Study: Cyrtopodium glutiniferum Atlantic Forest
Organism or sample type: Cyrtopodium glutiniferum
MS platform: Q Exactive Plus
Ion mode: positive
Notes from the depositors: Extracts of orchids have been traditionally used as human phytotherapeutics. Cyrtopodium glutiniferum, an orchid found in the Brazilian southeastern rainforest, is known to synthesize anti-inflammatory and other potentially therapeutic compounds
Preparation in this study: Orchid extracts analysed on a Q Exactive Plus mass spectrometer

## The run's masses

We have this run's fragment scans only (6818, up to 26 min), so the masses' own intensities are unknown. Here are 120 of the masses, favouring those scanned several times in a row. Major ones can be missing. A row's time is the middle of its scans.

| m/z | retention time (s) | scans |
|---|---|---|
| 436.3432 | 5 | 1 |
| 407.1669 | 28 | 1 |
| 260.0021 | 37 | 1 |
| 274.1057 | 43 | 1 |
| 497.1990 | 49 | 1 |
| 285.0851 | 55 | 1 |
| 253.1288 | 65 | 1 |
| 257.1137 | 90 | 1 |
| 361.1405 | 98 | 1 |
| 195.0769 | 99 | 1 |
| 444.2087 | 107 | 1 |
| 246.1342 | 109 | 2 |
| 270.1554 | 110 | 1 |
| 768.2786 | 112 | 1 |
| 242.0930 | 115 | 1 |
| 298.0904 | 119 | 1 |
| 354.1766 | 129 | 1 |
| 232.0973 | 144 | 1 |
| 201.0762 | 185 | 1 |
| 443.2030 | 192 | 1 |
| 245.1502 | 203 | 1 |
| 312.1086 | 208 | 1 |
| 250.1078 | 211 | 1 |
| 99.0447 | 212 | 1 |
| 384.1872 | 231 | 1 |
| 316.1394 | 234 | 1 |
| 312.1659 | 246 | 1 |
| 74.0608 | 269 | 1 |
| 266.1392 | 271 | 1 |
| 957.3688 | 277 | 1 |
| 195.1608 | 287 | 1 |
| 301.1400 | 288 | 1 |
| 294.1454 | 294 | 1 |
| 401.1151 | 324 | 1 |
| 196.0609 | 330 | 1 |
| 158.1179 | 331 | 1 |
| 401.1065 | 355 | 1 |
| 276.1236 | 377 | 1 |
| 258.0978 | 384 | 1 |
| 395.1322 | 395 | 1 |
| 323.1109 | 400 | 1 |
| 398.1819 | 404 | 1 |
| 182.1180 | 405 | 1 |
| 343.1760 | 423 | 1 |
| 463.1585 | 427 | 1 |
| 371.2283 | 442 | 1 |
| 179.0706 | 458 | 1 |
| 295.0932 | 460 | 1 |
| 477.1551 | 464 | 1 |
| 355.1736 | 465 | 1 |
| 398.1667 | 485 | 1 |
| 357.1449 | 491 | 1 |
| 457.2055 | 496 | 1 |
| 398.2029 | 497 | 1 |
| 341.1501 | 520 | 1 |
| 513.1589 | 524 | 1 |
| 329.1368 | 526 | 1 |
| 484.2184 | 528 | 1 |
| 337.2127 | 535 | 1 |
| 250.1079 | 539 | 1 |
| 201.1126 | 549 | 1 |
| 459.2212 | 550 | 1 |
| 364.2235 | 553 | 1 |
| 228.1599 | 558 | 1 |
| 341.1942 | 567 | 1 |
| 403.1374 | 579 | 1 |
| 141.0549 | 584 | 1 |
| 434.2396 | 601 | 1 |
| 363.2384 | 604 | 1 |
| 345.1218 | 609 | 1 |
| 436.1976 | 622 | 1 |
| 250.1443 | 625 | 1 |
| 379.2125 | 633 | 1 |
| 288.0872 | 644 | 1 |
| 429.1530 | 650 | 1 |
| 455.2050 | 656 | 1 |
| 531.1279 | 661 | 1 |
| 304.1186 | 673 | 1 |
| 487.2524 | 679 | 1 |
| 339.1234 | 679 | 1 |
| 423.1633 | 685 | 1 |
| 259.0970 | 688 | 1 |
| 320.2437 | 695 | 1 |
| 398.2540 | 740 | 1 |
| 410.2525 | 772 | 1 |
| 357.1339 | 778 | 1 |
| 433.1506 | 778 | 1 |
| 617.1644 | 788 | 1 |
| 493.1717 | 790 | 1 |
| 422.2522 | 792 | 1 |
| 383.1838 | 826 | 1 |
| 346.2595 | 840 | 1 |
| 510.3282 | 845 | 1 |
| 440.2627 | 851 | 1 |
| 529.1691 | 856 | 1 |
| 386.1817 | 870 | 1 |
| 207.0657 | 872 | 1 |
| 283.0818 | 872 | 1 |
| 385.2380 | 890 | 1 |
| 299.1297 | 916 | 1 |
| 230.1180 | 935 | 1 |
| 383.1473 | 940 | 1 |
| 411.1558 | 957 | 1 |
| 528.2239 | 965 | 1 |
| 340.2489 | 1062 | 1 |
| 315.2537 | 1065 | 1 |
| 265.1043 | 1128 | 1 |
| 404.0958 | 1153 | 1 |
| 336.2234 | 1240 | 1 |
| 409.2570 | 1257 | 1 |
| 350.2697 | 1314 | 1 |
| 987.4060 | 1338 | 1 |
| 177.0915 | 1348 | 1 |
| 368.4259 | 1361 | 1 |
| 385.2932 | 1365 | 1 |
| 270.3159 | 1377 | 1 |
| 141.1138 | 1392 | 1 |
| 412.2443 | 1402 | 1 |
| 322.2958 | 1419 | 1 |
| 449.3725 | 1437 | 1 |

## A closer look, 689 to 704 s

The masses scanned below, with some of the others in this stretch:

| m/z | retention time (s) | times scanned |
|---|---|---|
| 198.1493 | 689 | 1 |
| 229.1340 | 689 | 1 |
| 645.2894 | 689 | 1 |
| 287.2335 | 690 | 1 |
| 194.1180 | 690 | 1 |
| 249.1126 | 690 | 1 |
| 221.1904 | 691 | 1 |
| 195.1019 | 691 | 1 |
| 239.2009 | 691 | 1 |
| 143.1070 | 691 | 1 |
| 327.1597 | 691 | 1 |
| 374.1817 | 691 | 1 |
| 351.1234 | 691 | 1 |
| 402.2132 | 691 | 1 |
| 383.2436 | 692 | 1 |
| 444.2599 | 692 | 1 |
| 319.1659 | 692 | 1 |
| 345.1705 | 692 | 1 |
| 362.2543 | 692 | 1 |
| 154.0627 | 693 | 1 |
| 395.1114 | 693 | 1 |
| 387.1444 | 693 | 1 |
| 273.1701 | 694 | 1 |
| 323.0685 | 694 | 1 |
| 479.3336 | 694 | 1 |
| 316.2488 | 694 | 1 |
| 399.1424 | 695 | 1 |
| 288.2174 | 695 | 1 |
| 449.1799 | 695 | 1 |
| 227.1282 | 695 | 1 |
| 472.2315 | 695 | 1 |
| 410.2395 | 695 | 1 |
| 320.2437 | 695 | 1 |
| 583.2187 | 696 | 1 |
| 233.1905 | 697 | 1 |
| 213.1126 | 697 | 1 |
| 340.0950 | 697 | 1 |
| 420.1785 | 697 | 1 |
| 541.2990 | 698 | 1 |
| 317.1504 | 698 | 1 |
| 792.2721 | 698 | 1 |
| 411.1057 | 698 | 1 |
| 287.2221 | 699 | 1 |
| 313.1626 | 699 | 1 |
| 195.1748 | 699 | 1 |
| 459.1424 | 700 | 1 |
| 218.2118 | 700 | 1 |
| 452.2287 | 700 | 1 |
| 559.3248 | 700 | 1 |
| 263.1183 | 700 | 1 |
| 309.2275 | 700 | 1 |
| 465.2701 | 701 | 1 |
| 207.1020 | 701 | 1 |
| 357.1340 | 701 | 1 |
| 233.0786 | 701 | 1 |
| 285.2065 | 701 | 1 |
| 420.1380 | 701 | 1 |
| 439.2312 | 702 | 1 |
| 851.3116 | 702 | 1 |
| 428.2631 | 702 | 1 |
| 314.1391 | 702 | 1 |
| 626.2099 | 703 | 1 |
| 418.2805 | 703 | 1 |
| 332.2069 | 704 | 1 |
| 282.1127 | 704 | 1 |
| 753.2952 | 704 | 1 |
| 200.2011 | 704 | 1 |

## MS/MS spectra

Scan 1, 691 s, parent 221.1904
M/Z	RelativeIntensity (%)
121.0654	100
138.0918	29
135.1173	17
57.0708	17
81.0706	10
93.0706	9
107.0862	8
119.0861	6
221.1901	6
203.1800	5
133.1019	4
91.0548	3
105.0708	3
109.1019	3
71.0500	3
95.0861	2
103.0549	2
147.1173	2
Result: Composition C15H25O+; not identified further. (p = 1.00).
Peak assignments:
221.1901 C15H25O+ precursor
203.1800 C15H23+
135.1173 C10H15+
121.0654 C8H9O+
119.0861 C9H11+
107.0862 C8H11+
93.0706 C7H9+
81.0706 C6H9+
57.0708 C4H9+

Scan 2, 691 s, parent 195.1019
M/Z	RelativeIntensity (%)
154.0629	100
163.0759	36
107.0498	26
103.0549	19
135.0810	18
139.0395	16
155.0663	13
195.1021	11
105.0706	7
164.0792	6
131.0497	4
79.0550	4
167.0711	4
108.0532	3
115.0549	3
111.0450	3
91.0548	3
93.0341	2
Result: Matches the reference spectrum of 4-Allyl-2,6-dimethoxyphenol. Formula C11H14O3, ion [M+H]+, structure C=CCc1cc(OC)c(O)c(OC)c1. Class: Benzenoids > Phenols.
Peak assignments:
195.1021 C11H15O3+ precursor
167.0711 C9H11O3+
163.0759 C10H11O2+
154.0629 C8H10O3+•
139.0395 C7H7O3+
135.0810 C9H11O+
131.0497 C9H7O+
115.0549 C9H7+
111.0450 C6H7O2+
107.0498 C7H7O+ hydroxybenzyl
105.0706 C8H9+
103.0549 C8H7+
93.0341 C6H5O+
91.0548 C7H7+ benzyl/tropylium
79.0550 C6H7+

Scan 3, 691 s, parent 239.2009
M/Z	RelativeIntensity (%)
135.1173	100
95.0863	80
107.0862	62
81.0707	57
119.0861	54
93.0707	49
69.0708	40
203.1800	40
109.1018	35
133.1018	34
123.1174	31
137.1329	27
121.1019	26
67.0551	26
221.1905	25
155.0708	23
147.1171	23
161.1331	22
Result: Composition C15H27O2+; not identified further. (p = 1.00).
Peak assignments:
221.1905 C15H25O+
203.1800 C15H23+
161.1331 C12H17+
137.1329 C10H17+
135.1173 C10H15+
123.1174 C9H15+
121.1019 C9H13+
119.0861 C9H11+
109.1018 C8H13+
107.0862 C8H11+
95.0863 C7H11+
93.0707 C7H9+
81.0707 C6H9+
69.0708 C5H9+
67.0551 C5H7+

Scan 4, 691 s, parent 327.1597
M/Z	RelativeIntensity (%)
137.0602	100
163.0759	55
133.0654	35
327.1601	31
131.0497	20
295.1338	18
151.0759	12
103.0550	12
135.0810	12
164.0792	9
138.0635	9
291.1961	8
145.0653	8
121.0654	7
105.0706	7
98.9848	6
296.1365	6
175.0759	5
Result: Composition C20H23O4+; not identified further. (p = 1.00).
Peak assignments:
327.1601 C20H23O4+ precursor
295.1338 C19H19O3+
175.0759 C11H11O2+
163.0759 C10H11O2+
151.0759 C9H11O2+
145.0653 C10H9O+
137.0602 C8H9O2+
135.0810 C9H11O+
133.0654 C9H9O+
131.0497 C9H7O+
121.0654 C8H9O+
105.0706 C8H9+
103.0550 C8H7+

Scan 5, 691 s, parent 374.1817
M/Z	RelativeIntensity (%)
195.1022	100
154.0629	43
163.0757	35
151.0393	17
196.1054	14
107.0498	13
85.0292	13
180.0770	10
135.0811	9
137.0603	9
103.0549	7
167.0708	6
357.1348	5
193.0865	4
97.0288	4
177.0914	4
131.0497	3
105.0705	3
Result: Likely formula C17H24O8 ([M+NH4]+, ion C17H28NO8+). (p = 0.99). Likely class: Organooxygen compounds.
Peak assignments:
195.1022 C11H15O3+
193.0865 C11H13O3+
167.0708 C9H11O3+
163.0757 C10H11O2+
154.0629 C8H10O3+•
151.0393 C8H7O3+
137.0603 C8H9O2+
135.0811 C9H11O+
107.0498 C7H7O+
103.0549 C8H7+
85.0292 C4H5O2+

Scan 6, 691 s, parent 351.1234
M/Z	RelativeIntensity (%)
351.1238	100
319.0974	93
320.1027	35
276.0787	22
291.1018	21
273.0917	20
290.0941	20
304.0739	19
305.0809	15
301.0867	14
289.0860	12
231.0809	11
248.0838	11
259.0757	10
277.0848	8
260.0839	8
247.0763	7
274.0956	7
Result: Composition C21H19O5+; not identified further. (p = 1.00).
Peak assignments:
351.1238 C21H19O5+ precursor
319.0974 C20H15O4+
304.0739 C19H12O4+•
301.0867 C20H13O3+
276.0787 C18H12O3+•
273.0917 C19H13O2+
248.0838 C17H12O2+•
247.0763 C17H11O2+
231.0809 C17H11O+

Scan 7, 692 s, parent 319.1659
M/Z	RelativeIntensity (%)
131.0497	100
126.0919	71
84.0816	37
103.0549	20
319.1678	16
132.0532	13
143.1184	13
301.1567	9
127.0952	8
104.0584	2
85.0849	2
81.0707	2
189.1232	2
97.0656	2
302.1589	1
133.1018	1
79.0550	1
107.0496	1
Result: Likely formula C17H22N2O4 ([M+H]+, ion C17H23N2O4+). (p = 0.87).
Peak assignments:
319.1678 C17H23N2O4+ precursor
301.1567 C17H21N2O3+
143.1184 C7H15N2O+
131.0497 C9H7O+
126.0919 C7H12NO+
103.0549 C8H7+
84.0816 C5H10N+
Possible structures for C17H22N2O4 [M+H]+ (probability):
CC(=O)NCCCCC(NC(=O)C=Cc1ccccc1)C(=O)O (in silico), p=0.11
CC(=O)NC(CCCCNC(=O)C=Cc1ccccc1)C(=O)O (in silico), p=0.08
not listed, p=0.81

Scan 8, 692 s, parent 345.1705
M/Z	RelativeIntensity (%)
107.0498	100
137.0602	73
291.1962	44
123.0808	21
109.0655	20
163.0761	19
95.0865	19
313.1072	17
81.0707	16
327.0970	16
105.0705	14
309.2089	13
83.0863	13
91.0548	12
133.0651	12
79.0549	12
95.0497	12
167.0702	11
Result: Likely formula C20H24O5 ([M+H]+, ion C20H25O5+). (p = 0.93).
Peak assignments:
167.0702 C9H11O3+
163.0761 C10H11O2+
137.0602 C8H9O2+
133.0651 C9H9O+
123.0808 C8H11O+
109.0655 C7H9O+
107.0498 C7H7O+
105.0705 C8H9+
95.0865 C7H11+
95.0497 C6H7O+
91.0548 C7H7+
83.0863 C6H11+
81.0707 C6H9+
79.0549 C6H7+

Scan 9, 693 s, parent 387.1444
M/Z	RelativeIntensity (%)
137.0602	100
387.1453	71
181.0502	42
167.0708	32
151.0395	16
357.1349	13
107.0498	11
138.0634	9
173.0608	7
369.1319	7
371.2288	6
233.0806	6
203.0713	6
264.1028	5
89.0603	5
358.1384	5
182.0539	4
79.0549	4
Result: Composition C21H23O7+; not identified further. (p = 0.98).
Peak assignments:
387.1453 C21H23O7+ precursor
357.1349 C20H21O6+
203.0713 C12H11O3+
181.0502 C9H9O4+
173.0608 C11H9O2+
167.0708 C9H11O3+
151.0395 C8H7O3+
137.0602 C8H9O2+
107.0498 C7H7O+
89.0603 C4H9O2+
79.0549 C6H7+

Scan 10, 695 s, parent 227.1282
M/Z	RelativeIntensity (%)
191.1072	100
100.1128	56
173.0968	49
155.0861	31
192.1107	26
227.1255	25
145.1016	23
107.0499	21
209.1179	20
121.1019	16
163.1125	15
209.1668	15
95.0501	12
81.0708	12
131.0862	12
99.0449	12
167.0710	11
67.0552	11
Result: Likely formula C12H18O4 ([M+H]+, ion C12H19O4+). (p = 0.94).
Peak assignments:
209.1179 C12H17O3+
191.1072 C12H15O2+
173.0968 C12H13O+
167.0710 C9H11O3+
163.1125 C11H15O+
155.0861 C12H11+
145.1016 C11H13+
131.0862 C10H11+
121.1019 C9H13+
107.0499 C7H7O+
99.0449 C5H7O2+
95.0501 C6H7O+
81.0708 C6H9+
67.0552 C5H7+

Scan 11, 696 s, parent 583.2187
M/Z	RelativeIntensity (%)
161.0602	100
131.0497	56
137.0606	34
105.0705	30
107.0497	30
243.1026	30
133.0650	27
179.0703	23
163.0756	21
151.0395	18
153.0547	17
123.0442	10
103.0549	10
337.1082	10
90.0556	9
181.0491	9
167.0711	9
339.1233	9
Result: Composition C31H35O11+; not identified further. (p = 0.93).
Peak assignments:
337.1082 C20H17O5+
243.1026 C15H15O3+
179.0703 C10H11O3+
167.0711 C9H11O3+
163.0756 C10H11O2+
161.0602 C10H9O2+
153.0547 C8H9O3+
151.0395 C8H7O3+
137.0606 C8H9O2+
133.0650 C9H9O+
131.0497 C9H7O+
123.0442 C7H7O2+
107.0497 C7H7O+
105.0705 C8H9+
103.0549 C8H7+

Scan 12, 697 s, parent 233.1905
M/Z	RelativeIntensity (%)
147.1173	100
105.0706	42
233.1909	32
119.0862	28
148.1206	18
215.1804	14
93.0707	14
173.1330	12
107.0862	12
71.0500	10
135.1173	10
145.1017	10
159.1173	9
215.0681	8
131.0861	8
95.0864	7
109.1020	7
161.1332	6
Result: Composition C16H25O+; not identified further. (p = 1.00).
Peak assignments:
233.1909 C16H25O+ precursor
215.1804 C16H23+
173.1330 C13H17+
161.1332 C12H17+
159.1173 C12H15+
147.1173 C11H15+
145.1017 C11H13+
135.1173 C10H15+
131.0861 C10H11+
119.0862 C9H11+
109.1020 C8H13+
107.0862 C8H11+
105.0706 C8H9+
95.0864 C7H11+
93.0707 C7H9+
71.0500 C4H7O+

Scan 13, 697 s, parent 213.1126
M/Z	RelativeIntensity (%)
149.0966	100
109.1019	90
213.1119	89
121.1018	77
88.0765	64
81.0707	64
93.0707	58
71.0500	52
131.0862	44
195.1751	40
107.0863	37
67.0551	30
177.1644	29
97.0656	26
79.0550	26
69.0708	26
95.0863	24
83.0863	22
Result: Composition C11H17O4+; not identified further. (p = 0.99).
Peak assignments:
213.1119 C11H17O4+ precursor
149.0966 C10H13O+
131.0862 C10H11+
121.1018 C9H13+
109.1019 C8H13+
107.0863 C8H11+
97.0656 C6H9O+
95.0863 C7H11+
93.0707 C7H9+
83.0863 C6H11+
81.0707 C6H9+
79.0550 C6H7+
71.0500 C4H7O+
69.0708 C5H9+
67.0551 C5H7+

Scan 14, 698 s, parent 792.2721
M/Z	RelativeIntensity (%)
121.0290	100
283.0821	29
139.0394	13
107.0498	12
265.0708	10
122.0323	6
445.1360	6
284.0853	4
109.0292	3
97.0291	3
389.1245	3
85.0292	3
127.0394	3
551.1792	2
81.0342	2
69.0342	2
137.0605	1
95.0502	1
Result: Likely formula C37H42O18 ([M+NH4]+, ion C37H46NO18+). (p = 0.97).
Peak assignments:
445.1360 C19H25O12+
283.0821 C13H15O7+
139.0394 C7H7O3+
121.0290 C7H5O2+
107.0498 C7H7O+

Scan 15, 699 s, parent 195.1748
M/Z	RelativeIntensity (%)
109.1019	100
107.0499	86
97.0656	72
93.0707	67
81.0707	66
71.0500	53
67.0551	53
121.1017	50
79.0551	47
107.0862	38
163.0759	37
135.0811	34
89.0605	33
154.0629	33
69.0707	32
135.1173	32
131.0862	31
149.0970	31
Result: Composition C13H23O+; not identified further. (p = 1.00).
Peak assignments:
135.1173 C10H15+
121.1017 C9H13+
109.1019 C8H13+
107.0862 C8H11+
97.0656 C6H9O+
93.0707 C7H9+
81.0707 C6H9+
79.0551 C6H7+
71.0500 C4H7O+
69.0707 C5H9+
67.0551 C5H7+

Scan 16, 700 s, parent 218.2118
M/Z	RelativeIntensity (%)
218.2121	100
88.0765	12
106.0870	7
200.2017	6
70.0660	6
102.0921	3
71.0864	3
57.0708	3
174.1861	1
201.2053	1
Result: Tentatively 2-[2-hydroxyethyl(octyl)amino]ethanol, CCCCCCCCN(CCO)CCO (C12H27NO2, [M+H]+). (p = 0.60). Likely class: Organonitrogen compounds.
Peak assignments:
218.2121 C12H28NO2+ precursor
200.2017 C12H26NO+
174.1861 C10H24NO+
106.0870 C4H12NO2+
102.0921 C5H12NO+
88.0765 C4H10NO+
71.0864 C5H11+
70.0660 C4H8N+
57.0708 C4H9+
Possible structures (probability):
2-[2-hydroxyethyl(octyl)amino]ethanol, CCCCCCCCN(CCO)CCO as [M+H]+, p=0.60
Dodecanoic acid, CCCCCCCCCCCC(=O)O as [M+NH4]+, p=0.07
not listed, p=0.33

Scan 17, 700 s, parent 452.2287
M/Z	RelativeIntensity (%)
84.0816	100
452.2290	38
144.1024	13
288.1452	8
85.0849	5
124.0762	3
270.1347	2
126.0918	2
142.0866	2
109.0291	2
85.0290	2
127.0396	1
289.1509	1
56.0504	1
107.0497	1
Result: Likely formula C23H33NO8 ([M+H]+, ion C23H34NO8+). (p = 0.85).
Peak assignments:
452.2290 C23H34NO8+ precursor
288.1452 C13H22NO6+
144.1024 C7H14NO2+
84.0816 C5H10N+

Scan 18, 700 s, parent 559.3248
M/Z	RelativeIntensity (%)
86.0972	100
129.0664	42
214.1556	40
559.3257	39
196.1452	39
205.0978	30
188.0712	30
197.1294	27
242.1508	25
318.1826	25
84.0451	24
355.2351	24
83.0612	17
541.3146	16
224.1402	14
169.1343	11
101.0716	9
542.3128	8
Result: Likely formula C28H42N6O6 ([M+H]+, ion C28H43N6O6+). (p = 0.99).
Peak assignments:
559.3257 C28H43N6O6+ precursor
355.2351 C17H31N4O4+
318.1826 C17H24N3O3+
242.1508 C11H20N3O3+
224.1402 C11H18N3O2+
214.1556 C10H20N3O2+
205.0978 C11H13N2O2+
197.1294 C10H17N2O2+
196.1452 C10H18N3O+
188.0712 C11H10NO2+
169.1343 C9H17N2O+
129.0664 C5H9N2O2+
101.0716 C4H9N2O+
86.0972 C5H12N+
84.0451 C4H6NO+
83.0612 C4H7N2+

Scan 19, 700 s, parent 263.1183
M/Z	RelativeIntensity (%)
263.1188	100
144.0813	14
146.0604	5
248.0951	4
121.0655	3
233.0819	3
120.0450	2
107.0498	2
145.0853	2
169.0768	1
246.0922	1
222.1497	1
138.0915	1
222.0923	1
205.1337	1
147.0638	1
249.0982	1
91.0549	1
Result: Likely formula C17H14N2O ([M+H]+, ion C17H15N2O+). (p = 0.94).
Peak assignments:
263.1188 C17H15N2O+ precursor
248.0951 C16H12N2O+•
246.0922 C17H12NO+
222.0923 C15H12NO+
169.0768 C11H9N2+
146.0604 C9H8NO+
144.0813 C10H10N+
121.0655 C8H9O+
120.0450 C7H6NO+
107.0498 C7H7O+
91.0549 C7H7+
Possible structures for C17H14N2O [M+H]+ (probability):
2-(4,9-dihydro-3H-pyrido[3,4-b]indol-1-yl)phenol, Oc1ccccc1C1=NCCc2c1[nH]c1ccccc21, p=0.18
Oc1ccc(C2=NCCc3c2[nH]c2ccccc32)cc1 (in silico), p=0.09
not listed, p=0.73

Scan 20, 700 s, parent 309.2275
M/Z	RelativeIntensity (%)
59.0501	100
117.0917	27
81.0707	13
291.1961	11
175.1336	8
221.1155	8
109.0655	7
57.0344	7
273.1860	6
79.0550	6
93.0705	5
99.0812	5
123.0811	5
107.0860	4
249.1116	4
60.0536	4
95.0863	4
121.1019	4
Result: Likely formula C15H32O6 ([M+H]+, ion C15H33O6+). (p = 0.99). Likely class: Organooxygen compounds.
Peak assignments:
175.1336 C9H19O3+
123.0811 C8H11O+
117.0917 C6H13O2+
109.0655 C7H9O+
107.0860 C8H11+
99.0812 C6H11O+
93.0705 C7H9+
81.0707 C6H9+
79.0550 C6H7+
59.0501 C3H7O+
57.0344 C3H5O+
Possible structures for C15H32O6 [M+H]+ (probability):
PPG (5), CC(O)COC(C)COC(C)COC(C)COC(C)CO, p=0.18
not listed, p=0.82

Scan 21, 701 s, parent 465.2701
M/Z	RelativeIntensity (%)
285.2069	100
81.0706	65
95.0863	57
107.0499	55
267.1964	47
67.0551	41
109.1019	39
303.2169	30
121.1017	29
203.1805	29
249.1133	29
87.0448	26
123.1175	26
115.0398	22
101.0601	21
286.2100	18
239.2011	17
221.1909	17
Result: Likely formula C22H40O10 ([M+H]+, ion C22H41O10+). (p = 0.71).
Peak assignments:
285.2069 C16H29O4+
267.1964 C16H27O3+
249.1133 C14H17O4+
239.2011 C15H27O2+
221.1909 C15H25O+
203.1805 C15H23+
123.1175 C9H15+
121.1017 C9H13+
115.0398 C5H7O3+
109.1019 C8H13+
107.0499 C7H7O+
101.0601 C5H9O2+
95.0863 C7H11+
87.0448 C4H7O2+
81.0706 C6H9+
67.0551 C5H7+

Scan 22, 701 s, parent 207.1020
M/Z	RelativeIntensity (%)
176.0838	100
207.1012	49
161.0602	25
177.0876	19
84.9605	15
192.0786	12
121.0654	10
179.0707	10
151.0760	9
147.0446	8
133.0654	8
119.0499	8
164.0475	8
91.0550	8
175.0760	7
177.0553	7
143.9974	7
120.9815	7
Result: Composition C12H15O3+; not identified further. (p = 1.00).
Peak assignments:
207.1012 C12H15O3+ precursor
192.0786 C11H12O3+•
179.0707 C10H11O3+
177.0553 C10H9O3+
176.0838 C11H12O2+•
175.0760 C11H11O2+
161.0602 C10H9O2+
151.0760 C9H11O2+
147.0446 C9H7O2+
133.0654 C9H9O+
121.0654 C8H9O+
119.0499 C8H7O+
91.0550 C7H7+

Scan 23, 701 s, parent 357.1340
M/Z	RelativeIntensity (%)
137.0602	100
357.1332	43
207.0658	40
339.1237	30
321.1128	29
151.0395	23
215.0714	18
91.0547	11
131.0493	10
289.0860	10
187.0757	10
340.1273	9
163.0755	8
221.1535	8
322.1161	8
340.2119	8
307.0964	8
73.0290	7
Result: Likely formula C20H20O6 ([M+H]+, ion C20H21O6+). (p = 0.96).
Peak assignments:
357.1332 C20H21O6+ precursor
339.1237 C20H19O5+
215.0714 C13H11O3+
207.0658 C11H11O4+
187.0757 C12H11O2+
163.0755 C10H11O2+
151.0395 C8H7O3+
137.0602 C8H9O2+
131.0493 C9H7O+
91.0547 C7H7+
73.0290 C3H5O2+

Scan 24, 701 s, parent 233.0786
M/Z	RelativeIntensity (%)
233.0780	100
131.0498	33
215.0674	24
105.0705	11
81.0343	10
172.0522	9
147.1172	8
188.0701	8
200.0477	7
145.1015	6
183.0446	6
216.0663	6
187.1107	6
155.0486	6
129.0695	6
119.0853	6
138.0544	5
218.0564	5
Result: Small ions: 105.0705 C8H9+, 81.0343 C5H5O+.

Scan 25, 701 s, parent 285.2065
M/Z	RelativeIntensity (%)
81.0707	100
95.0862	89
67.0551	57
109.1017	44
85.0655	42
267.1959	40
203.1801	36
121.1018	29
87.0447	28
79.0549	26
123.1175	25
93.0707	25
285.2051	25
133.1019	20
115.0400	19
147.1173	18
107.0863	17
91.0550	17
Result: Composition C16H29O4+; not identified further. (p = 0.99).
Peak assignments:
285.2051 C16H29O4+ precursor
267.1959 C16H27O3+
203.1801 C15H23+
147.1173 C11H15+
133.1019 C10H13+
123.1175 C9H15+
121.1018 C9H13+
115.0400 C5H7O3+
109.1017 C8H13+
107.0863 C8H11+
95.0862 C7H11+
93.0707 C7H9+
91.0550 C7H7+
87.0447 C4H7O2+
85.0655 C5H9O+
81.0707 C6H9+
79.0549 C6H7+
67.0551 C5H7+

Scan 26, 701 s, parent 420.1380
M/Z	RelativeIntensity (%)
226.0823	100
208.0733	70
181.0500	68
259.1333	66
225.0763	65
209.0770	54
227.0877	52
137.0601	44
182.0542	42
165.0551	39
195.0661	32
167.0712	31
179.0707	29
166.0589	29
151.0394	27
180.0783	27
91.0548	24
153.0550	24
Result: Small ions: 167.0712 C9H11O3+, 153.0550 C8H9O3+, 151.0394 C8H7O3+, 91.0548 C7H7+. Possible markers: 91.0548 (benzyl or tropylium).

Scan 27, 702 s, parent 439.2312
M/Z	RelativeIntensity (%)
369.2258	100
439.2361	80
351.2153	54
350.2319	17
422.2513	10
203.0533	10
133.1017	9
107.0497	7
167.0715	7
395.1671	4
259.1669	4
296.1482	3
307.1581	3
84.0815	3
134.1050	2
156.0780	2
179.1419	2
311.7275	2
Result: Tentative formulas, best first: C21H36NaO8+, score 0.25. Small ions: 167.0715 C9H11O3+, 133.1017 C10H13+, 107.0497 C7H7O+.

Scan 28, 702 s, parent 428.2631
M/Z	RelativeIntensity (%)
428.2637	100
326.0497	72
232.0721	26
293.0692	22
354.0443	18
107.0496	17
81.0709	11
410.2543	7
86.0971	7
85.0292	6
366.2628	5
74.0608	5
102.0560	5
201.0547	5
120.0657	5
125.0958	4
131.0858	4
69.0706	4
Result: Small ions: 131.0858 C10H11+, 120.0657 C4H10NO3+, 107.0496 C7H7O+, 86.0971 C5H12N+, 85.0292 C4H5O2+, 74.0608 C3H8NO+, 69.0706 C5H9+.

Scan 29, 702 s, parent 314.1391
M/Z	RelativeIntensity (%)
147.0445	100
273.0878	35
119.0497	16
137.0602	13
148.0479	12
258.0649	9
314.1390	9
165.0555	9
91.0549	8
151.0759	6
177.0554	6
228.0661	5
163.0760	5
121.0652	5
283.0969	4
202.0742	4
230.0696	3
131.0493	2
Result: Composition C18H20NO4+; not identified further. (p = 0.99).
Peak assignments:
314.1390 C18H20NO4+ precursor
228.0661 C13H10NO3+
177.0554 C10H9O3+
165.0555 C9H9O3+
163.0760 C10H11O2+
151.0759 C9H11O2+
147.0445 C9H7O2+
137.0602 C8H9O2+
121.0652 C8H9O+
119.0497 C8H7O+
91.0549 C7H7+

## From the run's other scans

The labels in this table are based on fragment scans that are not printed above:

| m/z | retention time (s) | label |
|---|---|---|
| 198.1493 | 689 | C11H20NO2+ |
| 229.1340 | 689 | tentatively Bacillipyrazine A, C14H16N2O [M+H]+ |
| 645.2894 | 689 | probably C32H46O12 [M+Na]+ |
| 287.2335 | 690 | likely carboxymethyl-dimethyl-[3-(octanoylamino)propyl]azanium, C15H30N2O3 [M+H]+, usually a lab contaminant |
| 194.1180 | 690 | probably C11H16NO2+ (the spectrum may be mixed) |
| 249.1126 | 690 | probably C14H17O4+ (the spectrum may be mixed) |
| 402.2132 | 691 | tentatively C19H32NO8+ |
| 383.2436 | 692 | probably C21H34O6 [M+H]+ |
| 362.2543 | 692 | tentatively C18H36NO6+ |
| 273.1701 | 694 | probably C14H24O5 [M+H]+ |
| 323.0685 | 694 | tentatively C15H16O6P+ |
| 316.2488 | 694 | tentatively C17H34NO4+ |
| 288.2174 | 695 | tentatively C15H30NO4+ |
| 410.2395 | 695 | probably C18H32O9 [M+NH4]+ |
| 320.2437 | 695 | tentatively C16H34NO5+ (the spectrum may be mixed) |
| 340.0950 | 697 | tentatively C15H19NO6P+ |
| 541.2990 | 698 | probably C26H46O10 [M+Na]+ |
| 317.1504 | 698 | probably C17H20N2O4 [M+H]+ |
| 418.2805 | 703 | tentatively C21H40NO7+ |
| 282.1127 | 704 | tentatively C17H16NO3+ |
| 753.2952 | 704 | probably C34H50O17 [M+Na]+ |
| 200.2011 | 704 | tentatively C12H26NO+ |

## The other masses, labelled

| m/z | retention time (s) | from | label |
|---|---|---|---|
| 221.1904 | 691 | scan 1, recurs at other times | C15H25O+ (perhaps background, or a peak's tail) |
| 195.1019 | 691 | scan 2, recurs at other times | putatively 4-Allyl-2,6-dimethoxyphenol, C11H14O3 [M+H]+ (perhaps background, or a peak's tail) |
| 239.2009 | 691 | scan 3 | C15H27O2+ |
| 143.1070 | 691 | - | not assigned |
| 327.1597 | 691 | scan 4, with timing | probably [M+H-H2O]+ of the molecule that gives 345.1705 (C20H24O5) |
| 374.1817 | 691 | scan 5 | probably C17H24O8 [M+NH4]+ |
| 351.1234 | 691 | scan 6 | C21H19O5+ |
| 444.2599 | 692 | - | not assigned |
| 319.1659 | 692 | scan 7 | probably C17H22N2O4 [M+H]+ |
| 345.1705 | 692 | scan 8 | probably C20H24O5 [M+H]+ |
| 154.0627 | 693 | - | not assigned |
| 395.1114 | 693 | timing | probably [M+K]+ of the molecule that gives 374.1817 (C17H24O8) |
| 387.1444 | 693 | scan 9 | C21H23O7+ |
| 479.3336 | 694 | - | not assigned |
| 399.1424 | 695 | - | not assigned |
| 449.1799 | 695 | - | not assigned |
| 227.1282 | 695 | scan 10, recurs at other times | probably C12H18O4 [M+H]+ (perhaps background, or a peak's tail) |
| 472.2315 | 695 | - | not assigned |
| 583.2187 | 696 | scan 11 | C31H35O11+ |
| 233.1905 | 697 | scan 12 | C16H25O+ |
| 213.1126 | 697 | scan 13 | C11H17O4+ |
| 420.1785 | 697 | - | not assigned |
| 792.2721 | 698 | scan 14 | probably C37H42O18 [M+NH4]+ |
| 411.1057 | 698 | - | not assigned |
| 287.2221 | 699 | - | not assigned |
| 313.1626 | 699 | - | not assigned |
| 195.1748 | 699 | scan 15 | C13H23O+ |
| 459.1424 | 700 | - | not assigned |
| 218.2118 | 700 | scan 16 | tentatively 2-[2-hydroxyethyl(octyl)amino]ethanol, C12H27NO2 [M+H]+, usually a lab contaminant |
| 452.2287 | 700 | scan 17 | probably C23H33NO8 [M+H]+ |
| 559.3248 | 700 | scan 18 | probably C28H42N6O6 [M+H]+ |
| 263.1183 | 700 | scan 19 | probably C17H14N2O [M+H]+ |
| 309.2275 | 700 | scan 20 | probably C15H32O6 [M+H]+ |
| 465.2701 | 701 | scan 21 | probably C22H40O10 [M+H]+ |
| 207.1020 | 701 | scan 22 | C12H15O3+ |
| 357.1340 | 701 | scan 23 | probably C20H20O6 [M+H]+ |
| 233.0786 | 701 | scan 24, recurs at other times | not assigned (perhaps background, or a peak's tail) |
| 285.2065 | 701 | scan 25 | C16H29O4+ |
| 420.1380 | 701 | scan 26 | not assigned |
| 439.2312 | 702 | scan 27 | not assigned |
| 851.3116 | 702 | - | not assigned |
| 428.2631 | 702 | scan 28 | not assigned |
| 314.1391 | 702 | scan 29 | C18H20NO4+ |
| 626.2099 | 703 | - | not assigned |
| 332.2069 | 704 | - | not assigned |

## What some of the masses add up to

- At 691 s, 2 masses probably come from one molecule, C17H24O8: 374.1817 [M+NH4]+ and 395.1114 [M+K]+.
- At 692 s, 2 masses probably come from one molecule, C20H24O5: 345.1705 [M+H]+ and 327.1597 [M+H-H2O]+.